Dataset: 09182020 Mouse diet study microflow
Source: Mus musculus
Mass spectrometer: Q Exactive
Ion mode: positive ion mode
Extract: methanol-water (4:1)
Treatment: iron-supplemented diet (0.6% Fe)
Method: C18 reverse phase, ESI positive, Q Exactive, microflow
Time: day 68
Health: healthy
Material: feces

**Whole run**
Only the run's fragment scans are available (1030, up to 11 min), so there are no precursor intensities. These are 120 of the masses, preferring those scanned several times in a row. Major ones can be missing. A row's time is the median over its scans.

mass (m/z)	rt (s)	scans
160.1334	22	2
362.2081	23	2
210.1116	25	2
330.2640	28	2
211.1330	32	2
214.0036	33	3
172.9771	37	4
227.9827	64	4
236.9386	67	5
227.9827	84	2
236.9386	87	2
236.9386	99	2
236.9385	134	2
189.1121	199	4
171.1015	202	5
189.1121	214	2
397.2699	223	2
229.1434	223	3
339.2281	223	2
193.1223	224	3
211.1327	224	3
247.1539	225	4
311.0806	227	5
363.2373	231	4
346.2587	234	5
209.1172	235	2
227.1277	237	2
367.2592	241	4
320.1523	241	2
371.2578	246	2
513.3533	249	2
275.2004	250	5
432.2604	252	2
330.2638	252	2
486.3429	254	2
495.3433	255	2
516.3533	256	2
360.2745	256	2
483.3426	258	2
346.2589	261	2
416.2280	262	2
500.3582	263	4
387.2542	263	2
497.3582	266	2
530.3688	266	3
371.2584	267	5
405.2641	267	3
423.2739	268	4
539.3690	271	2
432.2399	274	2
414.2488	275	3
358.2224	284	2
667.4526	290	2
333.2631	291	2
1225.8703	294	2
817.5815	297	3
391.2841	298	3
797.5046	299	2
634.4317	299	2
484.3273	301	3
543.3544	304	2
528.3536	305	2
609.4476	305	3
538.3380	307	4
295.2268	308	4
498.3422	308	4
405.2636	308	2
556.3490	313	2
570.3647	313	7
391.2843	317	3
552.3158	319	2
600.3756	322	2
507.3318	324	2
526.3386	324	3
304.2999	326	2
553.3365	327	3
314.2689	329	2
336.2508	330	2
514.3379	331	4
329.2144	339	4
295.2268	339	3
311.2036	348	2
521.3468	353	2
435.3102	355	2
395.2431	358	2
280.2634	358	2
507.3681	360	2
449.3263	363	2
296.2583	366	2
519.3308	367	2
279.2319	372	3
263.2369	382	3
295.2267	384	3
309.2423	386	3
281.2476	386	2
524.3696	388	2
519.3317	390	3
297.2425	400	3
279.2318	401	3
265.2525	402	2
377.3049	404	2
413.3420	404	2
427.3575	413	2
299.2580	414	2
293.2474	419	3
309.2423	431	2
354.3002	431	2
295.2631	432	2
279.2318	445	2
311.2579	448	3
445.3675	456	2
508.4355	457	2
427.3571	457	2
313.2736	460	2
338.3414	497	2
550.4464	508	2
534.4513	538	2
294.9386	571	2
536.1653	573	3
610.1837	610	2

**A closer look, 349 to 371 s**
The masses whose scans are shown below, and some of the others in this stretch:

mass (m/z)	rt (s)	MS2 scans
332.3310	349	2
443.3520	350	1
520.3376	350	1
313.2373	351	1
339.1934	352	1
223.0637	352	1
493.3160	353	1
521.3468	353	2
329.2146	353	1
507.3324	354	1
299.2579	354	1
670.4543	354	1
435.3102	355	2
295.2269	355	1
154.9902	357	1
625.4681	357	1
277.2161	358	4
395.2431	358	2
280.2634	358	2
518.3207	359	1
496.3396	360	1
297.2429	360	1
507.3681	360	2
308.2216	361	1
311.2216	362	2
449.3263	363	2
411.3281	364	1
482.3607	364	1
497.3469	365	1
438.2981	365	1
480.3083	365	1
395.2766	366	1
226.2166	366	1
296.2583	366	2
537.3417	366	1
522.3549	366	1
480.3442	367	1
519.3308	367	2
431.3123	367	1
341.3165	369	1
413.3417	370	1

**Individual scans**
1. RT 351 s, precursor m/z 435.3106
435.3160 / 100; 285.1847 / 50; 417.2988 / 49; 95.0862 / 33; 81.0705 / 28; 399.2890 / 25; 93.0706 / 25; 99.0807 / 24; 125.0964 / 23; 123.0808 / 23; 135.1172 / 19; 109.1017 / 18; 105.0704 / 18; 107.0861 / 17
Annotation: Small ions: 125.0964 C8H13O+, 123.0808 C8H11O+, 109.1017 C8H13+, 107.0861 C8H11+, 105.0704 C8H9+, 99.0807 C6H11O+, 95.0862 C7H11+, 93.0706 C7H9+, 81.0705 C6H9+.

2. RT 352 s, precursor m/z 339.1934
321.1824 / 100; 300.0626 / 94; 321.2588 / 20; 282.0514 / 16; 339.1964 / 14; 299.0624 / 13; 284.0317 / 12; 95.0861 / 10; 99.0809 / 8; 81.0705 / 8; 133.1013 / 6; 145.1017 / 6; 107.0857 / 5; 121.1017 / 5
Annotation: C20H28NaO3+; most likely C20H28O3 as [M+Na]+. No structure assigned. Some main peaks are unassigned, so the spectrum may be mixed.

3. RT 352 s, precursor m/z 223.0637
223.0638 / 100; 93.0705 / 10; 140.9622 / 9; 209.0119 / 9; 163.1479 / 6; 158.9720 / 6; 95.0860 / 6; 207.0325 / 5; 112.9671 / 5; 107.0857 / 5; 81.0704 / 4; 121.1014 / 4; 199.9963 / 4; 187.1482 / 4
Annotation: Small ions: 107.0857 C8H11+, 95.0860 C7H11+, 93.0705 C7H9+, 81.0704 C6H9+.

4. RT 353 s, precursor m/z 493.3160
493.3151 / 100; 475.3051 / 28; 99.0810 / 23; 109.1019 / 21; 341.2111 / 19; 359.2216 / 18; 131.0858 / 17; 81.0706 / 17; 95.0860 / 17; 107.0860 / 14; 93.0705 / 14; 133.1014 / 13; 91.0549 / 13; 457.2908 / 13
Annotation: Tentative composition C28H45O7+. Confidence 0.79.
Peak formulas, by exact mass:
  81.0706 C6H9+
  91.0549 C7H7+
  93.0705 C7H9+
  95.0860 C7H11+
  99.0810 C6H11O+
  107.0860 C8H11+
  109.1019 C8H13+
  131.0858 C10H11+
  493.3151 C28H45O7+ precursor

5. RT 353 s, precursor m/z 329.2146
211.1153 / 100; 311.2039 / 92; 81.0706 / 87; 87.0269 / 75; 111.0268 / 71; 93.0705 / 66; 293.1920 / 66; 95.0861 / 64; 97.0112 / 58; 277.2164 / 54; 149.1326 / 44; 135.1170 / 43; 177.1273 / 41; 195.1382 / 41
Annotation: Tentative composition C18H33O3S+. Confidence 0.76.
Peak formulas, by exact mass:
  81.0706 C6H9+
  87.0269 C4H7S+
  93.0705 C7H9+
  95.0861 C7H11+
  97.0112 C5H5S+
  111.0268 C6H7S+
  149.1326 C11H17+
  177.1273 C12H17O+
  195.1382 C12H19O2+
  211.1153 C12H19OS+
  277.2164 C18H29O2+

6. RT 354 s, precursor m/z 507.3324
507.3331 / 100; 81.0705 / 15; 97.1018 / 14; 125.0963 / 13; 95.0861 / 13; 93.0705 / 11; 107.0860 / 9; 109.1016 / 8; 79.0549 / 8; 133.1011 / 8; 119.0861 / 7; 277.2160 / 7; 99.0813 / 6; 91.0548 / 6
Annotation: Ranked ion formulas (unconfirmed): C29H47O7+, score 0.70; C30H43N4O3+, score 0.15. The first would be C29H46O7 as [M+H]+. If C29H47O7+: fragment formulas: 125.0963 C8H13O+, 119.0861 C9H11+, 109.1016 C8H13+, 107.0860 C8H11+, 99.0813 C6H11O+, 97.1018 C7H13+, 95.0861 C7H11+, 93.0705 C7H9+, 91.0548 C7H7+, 81.0705 C6H9+, 79.0549 C6H7+.

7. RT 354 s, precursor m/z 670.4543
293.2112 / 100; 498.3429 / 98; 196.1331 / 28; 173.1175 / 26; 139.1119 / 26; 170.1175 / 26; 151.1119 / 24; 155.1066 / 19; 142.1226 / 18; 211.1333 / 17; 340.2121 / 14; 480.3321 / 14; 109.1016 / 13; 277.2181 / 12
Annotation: Small ions: 173.1175 C9H17O3+, 151.1119 C10H15O+, 139.1119 C9H15O+, 109.1016 C8H13+.

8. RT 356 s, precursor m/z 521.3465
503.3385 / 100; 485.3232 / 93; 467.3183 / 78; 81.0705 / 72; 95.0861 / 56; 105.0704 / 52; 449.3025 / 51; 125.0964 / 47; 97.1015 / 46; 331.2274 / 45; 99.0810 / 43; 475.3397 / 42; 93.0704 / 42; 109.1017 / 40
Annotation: Neutral losses: H2O to 503.3385. Small ions: 125.0964 C8H13O+, 109.1017 C8H13+, 105.0704 C8H9+, 99.0810 C6H11O+, 97.1015 C7H13+, 95.0861 C7H11+, 93.0704 C7H9+, 81.0705 C6H9+.

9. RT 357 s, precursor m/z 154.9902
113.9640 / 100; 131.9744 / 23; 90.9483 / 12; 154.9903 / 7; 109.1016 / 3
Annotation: Reads as inorganic or metal-containing ion. Confidence 0.80.

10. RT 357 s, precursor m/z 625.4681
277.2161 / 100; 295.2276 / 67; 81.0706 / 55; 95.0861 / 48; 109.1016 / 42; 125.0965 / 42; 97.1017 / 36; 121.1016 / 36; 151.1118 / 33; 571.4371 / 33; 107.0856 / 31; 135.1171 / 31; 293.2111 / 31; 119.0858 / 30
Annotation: Small ions: 151.1118 C10H15O+, 125.0965 C8H13O+, 119.0858 C9H11+, 109.1016 C8H13+, 107.0856 C8H11+, 97.1017 C7H13+, 95.0861 C7H11+, 81.0706 C6H9+. Ranked ion formulas (unconfirmed): C37H61N4O4+, score 0.15.

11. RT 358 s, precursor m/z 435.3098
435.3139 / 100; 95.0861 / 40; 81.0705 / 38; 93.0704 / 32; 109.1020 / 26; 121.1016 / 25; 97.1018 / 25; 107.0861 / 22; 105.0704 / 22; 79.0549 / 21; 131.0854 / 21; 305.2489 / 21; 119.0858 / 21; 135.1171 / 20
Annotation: Ion formula C26H43O5+; adduct and structure open. Confidence 0.99.
Peak formulas, by exact mass:
  79.0549 C6H7+
  81.0705 C6H9+
  93.0704 C7H9+
  95.0861 C7H11+
  97.1018 C7H13+
  105.0704 C8H9+
  107.0861 C8H11+
  109.1020 C8H13+
  119.0858 C9H11+
  131.0854 C10H11+
  305.2489 C20H33O2+
  435.3139 C26H43O5+ precursor

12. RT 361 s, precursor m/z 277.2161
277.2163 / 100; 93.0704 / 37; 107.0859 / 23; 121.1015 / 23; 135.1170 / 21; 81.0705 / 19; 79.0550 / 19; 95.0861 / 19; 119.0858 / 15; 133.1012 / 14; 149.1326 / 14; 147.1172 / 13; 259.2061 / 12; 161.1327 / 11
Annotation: Ion formula C18H29O2+; adduct and structure open. Confidence 1.00.
Peak formulas, by exact mass:
  79.0550 C6H7+
  81.0705 C6H9+
  93.0704 C7H9+
  95.0861 C7H11+
  107.0859 C8H11+
  119.0858 C9H11+
  149.1326 C11H17+
  161.1327 C12H17+
  259.2061 C18H27O+ loss of H2O
  277.2163 C18H29O2+ precursor

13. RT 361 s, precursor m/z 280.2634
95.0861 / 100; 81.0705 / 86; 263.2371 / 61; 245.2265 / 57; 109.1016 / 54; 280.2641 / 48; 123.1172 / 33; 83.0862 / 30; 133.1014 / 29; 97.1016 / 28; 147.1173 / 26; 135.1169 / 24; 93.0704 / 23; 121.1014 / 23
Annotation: Ion formula C18H34NO+; adduct and structure open. Confidence 0.99. Likely class: Fatty Acyls.
Peak formulas, by exact mass:
  81.0705 C6H9+
  83.0862 C6H11+
  93.0704 C7H9+
  95.0861 C7H11+
  97.1016 C7H13+
  109.1016 C8H13+
  123.1172 C9H15+
  245.2265 C18H29+ loss of H2O + NH3
  263.2371 C18H31O+ loss of NH3
  280.2641 C18H34NO+ precursor

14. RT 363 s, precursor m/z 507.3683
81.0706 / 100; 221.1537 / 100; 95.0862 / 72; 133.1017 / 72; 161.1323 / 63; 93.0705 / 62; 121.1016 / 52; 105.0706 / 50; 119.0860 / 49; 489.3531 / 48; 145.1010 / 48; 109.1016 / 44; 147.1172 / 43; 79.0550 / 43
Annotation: Ion formula C30H51O6+; adduct and structure open. Confidence 0.99.
Peak formulas, by exact mass:
  79.0550 C6H7+
  81.0706 C6H9+
  93.0705 C7H9+
  95.0862 C7H11+
  105.0706 C8H9+
  109.1016 C8H13+
  119.0860 C9H11+
  145.1010 C11H13+
  161.1323 C12H17+
  221.1537 C14H21O2+

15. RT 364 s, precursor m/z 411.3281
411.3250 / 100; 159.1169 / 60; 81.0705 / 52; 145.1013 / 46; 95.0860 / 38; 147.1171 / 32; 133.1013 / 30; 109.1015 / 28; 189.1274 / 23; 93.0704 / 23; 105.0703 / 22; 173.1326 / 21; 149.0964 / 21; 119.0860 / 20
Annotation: Small ions: 173.1326 C13H17+, 159.1169 C12H15+, 149.0964 C10H13O+, 145.1013 C11H13+, 119.0860 C9H11+, 109.1015 C8H13+, 105.0703 C8H9+, 95.0860 C7H11+, 93.0704 C7H9+, 81.0705 C6H9+.

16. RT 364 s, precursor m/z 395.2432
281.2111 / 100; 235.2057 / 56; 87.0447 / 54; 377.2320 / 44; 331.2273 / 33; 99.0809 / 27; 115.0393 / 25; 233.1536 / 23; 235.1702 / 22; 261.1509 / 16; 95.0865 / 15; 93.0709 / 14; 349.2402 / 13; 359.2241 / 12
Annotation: Tentative composition C22H35O6+. Confidence 0.83.
Peak formulas, by exact mass:
  87.0447 C4H7O2+
  93.0709 C7H9+
  95.0865 C7H11+
  99.0809 C6H11O+
  115.0393 C5H7O3+
  233.1536 C15H21O2+
  235.1702 C15H23O2+
  235.2057 C16H27O+
  281.2111 C17H29O3+
  331.2273 C21H31O3+ loss of CH2O2 + H2O
  359.2241 C22H31O4+ loss of 2 H2O

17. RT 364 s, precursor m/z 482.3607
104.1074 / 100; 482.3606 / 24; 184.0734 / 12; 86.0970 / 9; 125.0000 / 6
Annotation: Likely the lipid LPC O-16:0 (C24H52NO6P, [M+H]+). Confidence 0.84.
Peak formulas, by exact mass:
  86.0970 C5H12N+
  104.1074 C5H14NO+
  125.0000 C2H6O4P+
  184.0734 C5H15NO4P+
  482.3606 C24H53NO6P+ precursor

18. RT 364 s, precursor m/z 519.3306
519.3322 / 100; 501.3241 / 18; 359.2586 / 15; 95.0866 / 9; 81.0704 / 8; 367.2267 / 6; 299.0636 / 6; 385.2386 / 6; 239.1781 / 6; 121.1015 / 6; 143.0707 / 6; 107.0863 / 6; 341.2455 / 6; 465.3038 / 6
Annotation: Tentative composition C30H47O7+. A better scan would help confirm this. Confidence 0.83.
Peak formulas, by exact mass:
  81.0704 C6H9+
  95.0866 C7H11+
  107.0863 C8H11+
  143.0707 C7H11O3+
  359.2586 C23H35O3+
  385.2386 C24H33O4+
  501.3241 C30H45O6+ loss of H2O
  519.3322 C30H47O7+ precursor

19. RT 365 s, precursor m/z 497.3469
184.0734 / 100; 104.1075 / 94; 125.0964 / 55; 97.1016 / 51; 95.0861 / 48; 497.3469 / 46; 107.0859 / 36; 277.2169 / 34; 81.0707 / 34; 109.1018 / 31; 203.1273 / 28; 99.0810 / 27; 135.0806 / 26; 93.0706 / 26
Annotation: Small ions: 135.0806 C9H11O+, 125.0964 C8H13O+, 109.1018 C8H13+, 107.0859 C8H11+, 104.1075 C5H14NO+, 99.0810 C6H11O+, 97.1016 C7H13+, 95.0861 C7H11+, 93.0706 C7H9+, 81.0707 C6H9+. Possible markers: 104.1075 (choline).

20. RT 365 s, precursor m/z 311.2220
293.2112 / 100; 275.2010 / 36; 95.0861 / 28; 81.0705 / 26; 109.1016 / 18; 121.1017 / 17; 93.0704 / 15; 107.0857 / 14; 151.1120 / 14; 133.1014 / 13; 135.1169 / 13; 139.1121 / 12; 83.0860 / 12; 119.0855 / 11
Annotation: Ion formula C18H31O4+; adduct and structure open. Confidence 1.00.
Peak formulas, by exact mass:
  81.0705 C6H9+
  83.0860 C6H11+
  93.0704 C7H9+
  95.0861 C7H11+
  107.0857 C8H11+
  109.1016 C8H13+
  119.0855 C9H11+
  139.1121 C9H15O+
  151.1120 C10H15O+
  275.2010 C18H27O2+ loss of 2 H2O
  293.2112 C18H29O3+ loss of H2O

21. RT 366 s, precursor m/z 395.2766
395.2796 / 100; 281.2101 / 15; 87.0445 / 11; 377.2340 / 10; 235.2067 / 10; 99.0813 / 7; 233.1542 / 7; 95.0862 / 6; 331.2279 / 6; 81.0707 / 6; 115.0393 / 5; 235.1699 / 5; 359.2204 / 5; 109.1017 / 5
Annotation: Tentative composition C21H40NaO5+. Another ion of the same compound would help confirm this. Confidence 0.63.
Peak formulas, by exact mass:
  81.0707 C6H9+
  87.0445 C4H7O2+
  95.0862 C7H11+
  99.0813 C6H11O+
  109.1017 C8H13+
  115.0393 C5H7O3+
  235.2067 C16H27O+
  281.2101 C15H30NaO3+
  395.2796 C21H40NaO5+ precursor

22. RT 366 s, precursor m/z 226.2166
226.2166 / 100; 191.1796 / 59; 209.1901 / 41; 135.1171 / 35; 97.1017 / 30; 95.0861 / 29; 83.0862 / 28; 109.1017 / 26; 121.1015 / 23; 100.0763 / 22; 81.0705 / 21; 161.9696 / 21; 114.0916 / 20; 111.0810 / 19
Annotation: Ion formula C14H28NO+; adduct and structure open. Confidence 1.00. Likely class: Fatty Acyls.
Peak formulas, by exact mass:
  81.0705 C6H9+
  83.0862 C6H11+
  95.0861 C7H11+
  97.1017 C7H13+
  100.0763 C5H10NO+
  109.1017 C8H13+
  111.0810 C7H11O+
  114.0916 C6H12NO+
  191.1796 C14H23+ loss of H2O + NH3
  209.1901 C14H25O+ loss of NH3
  226.2166 C14H28NO+ precursor

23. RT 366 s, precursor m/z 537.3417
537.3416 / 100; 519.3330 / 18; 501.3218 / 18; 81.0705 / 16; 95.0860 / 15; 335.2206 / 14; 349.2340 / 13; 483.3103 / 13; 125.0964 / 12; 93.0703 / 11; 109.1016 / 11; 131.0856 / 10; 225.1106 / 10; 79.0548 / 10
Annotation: Tentative composition C30H49O8+. Another ion of the same compound would help confirm this. Confidence 0.76.
Peak formulas, by exact mass:
  79.0548 C6H7+
  81.0705 C6H9+
  93.0703 C7H9+
  95.0860 C7H11+
  109.1016 C8H13+
  125.0964 C8H13O+
  131.0856 C10H11+
  501.3218 C30H45O6+ loss of 2 H2O
  519.3330 C30H47O7+ loss of H2O
  537.3416 C30H49O8+ precursor

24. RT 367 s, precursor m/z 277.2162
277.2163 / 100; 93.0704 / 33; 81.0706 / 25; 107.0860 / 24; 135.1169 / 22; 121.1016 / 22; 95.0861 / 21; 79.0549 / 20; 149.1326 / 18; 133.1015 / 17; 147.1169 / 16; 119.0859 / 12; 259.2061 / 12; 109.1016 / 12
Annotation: Ion formula C18H29O2+; adduct and structure open. Possibly formed in the source. Confidence 1.00.
Peak formulas, by exact mass:
  79.0549 C6H7+
  81.0706 C6H9+
  93.0704 C7H9+
  95.0861 C7H11+
  107.0860 C8H11+
  109.1016 C8H13+
  119.0859 C9H11+
  149.1326 C11H17+
  259.2061 C18H27O+ loss of H2O
  277.2163 C18H29O2+ precursor

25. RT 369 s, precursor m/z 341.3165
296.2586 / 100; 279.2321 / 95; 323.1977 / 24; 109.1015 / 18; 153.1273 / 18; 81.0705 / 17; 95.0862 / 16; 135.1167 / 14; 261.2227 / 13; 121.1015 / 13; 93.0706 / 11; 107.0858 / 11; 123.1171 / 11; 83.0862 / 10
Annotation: Neutral losses: C2H7N to 296.2586. Small ions: 123.1171 C9H15+, 109.1015 C8H13+, 107.0858 C8H11+, 95.0862 C7H11+, 93.0706 C7H9+, 83.0862 C6H11+, 81.0705 C6H9+. Ranked ion formulas (unconfirmed): C20H41N2O2+, score 0.27.

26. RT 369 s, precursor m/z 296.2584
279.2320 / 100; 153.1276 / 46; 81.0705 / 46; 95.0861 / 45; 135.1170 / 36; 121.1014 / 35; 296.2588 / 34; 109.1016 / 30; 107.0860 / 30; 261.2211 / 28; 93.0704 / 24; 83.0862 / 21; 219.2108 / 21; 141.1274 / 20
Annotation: Ion formula C18H34NO2+; adduct and structure open. Confidence 1.00.
Peak formulas, by exact mass:
  81.0705 C6H9+
  83.0862 C6H11+
  93.0704 C7H9+
  95.0861 C7H11+
  107.0860 C8H11+
  109.1016 C8H13+
  141.1274 C9H17O+
  153.1276 C10H17O+
  219.2108 C16H27+ loss of C2H7NO2
  279.2320 C18H31O2+ loss of NH3
  296.2588 C18H34NO2+ precursor

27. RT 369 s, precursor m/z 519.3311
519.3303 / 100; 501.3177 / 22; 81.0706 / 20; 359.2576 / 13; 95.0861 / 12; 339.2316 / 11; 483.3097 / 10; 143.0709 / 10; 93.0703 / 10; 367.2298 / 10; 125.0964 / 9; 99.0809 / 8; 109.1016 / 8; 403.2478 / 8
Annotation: Tentative composition C30H47O7+. Confidence 0.86.
Peak formulas, by exact mass:
  81.0706 C6H9+
  93.0703 C7H9+
  95.0861 C7H11+
  99.0809 C6H11O+
  109.1016 C8H13+
  125.0964 C8H13O+
  143.0709 C7H11O3+
  519.3303 C30H47O7+ precursor

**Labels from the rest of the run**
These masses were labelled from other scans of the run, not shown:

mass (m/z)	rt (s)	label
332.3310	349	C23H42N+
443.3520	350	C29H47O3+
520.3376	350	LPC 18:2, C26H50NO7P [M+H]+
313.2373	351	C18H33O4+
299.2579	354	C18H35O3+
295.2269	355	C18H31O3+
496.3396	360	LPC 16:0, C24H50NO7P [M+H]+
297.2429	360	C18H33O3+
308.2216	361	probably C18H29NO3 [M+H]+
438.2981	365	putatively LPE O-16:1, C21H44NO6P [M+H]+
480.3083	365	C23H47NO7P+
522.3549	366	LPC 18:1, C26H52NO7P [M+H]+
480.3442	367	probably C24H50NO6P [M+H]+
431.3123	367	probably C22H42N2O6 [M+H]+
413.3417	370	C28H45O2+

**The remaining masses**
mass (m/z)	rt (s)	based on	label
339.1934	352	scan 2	probably C20H28O3 [M+Na]+ (the spectrum may be mixed)
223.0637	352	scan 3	not assigned
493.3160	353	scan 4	tentatively C28H45O7+
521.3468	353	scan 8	not assigned
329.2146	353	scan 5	tentatively C18H33O3S+
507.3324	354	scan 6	not assigned
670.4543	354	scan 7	not assigned
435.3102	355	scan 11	C26H43O5+
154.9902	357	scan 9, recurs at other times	probably an inorganic or metal-containing ion (perhaps background, or a peak's tail)
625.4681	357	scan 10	not assigned
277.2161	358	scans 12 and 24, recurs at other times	C18H29O2+ (perhaps background, or a peak's tail)
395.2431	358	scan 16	tentatively C22H35O6+
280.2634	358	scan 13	C18H34NO+
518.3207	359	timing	probably [M+Na]+ of the molecule that gives 496.3396 (LPC 16:0)
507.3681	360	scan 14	C30H51O6+
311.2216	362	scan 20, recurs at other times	C18H31O4+ (perhaps background, or a peak's tail)
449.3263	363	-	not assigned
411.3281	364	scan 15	not assigned
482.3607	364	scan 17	likely LPC O-16:0, C24H52NO6P [M+H]+
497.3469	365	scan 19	not assigned
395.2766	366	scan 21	tentatively C21H40NaO5+
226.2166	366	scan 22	C14H28NO+
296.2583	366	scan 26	C18H34NO2+
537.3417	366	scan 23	tentatively C30H49O8+
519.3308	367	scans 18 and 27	tentatively C30H47O7+
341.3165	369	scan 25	not assigned

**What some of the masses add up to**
- At 360 s, 2 masses probably come from one molecule, LPC 16:0 (C24H50NO7P): 496.3396 [M+H]+ and 518.3207 [M+Na]+.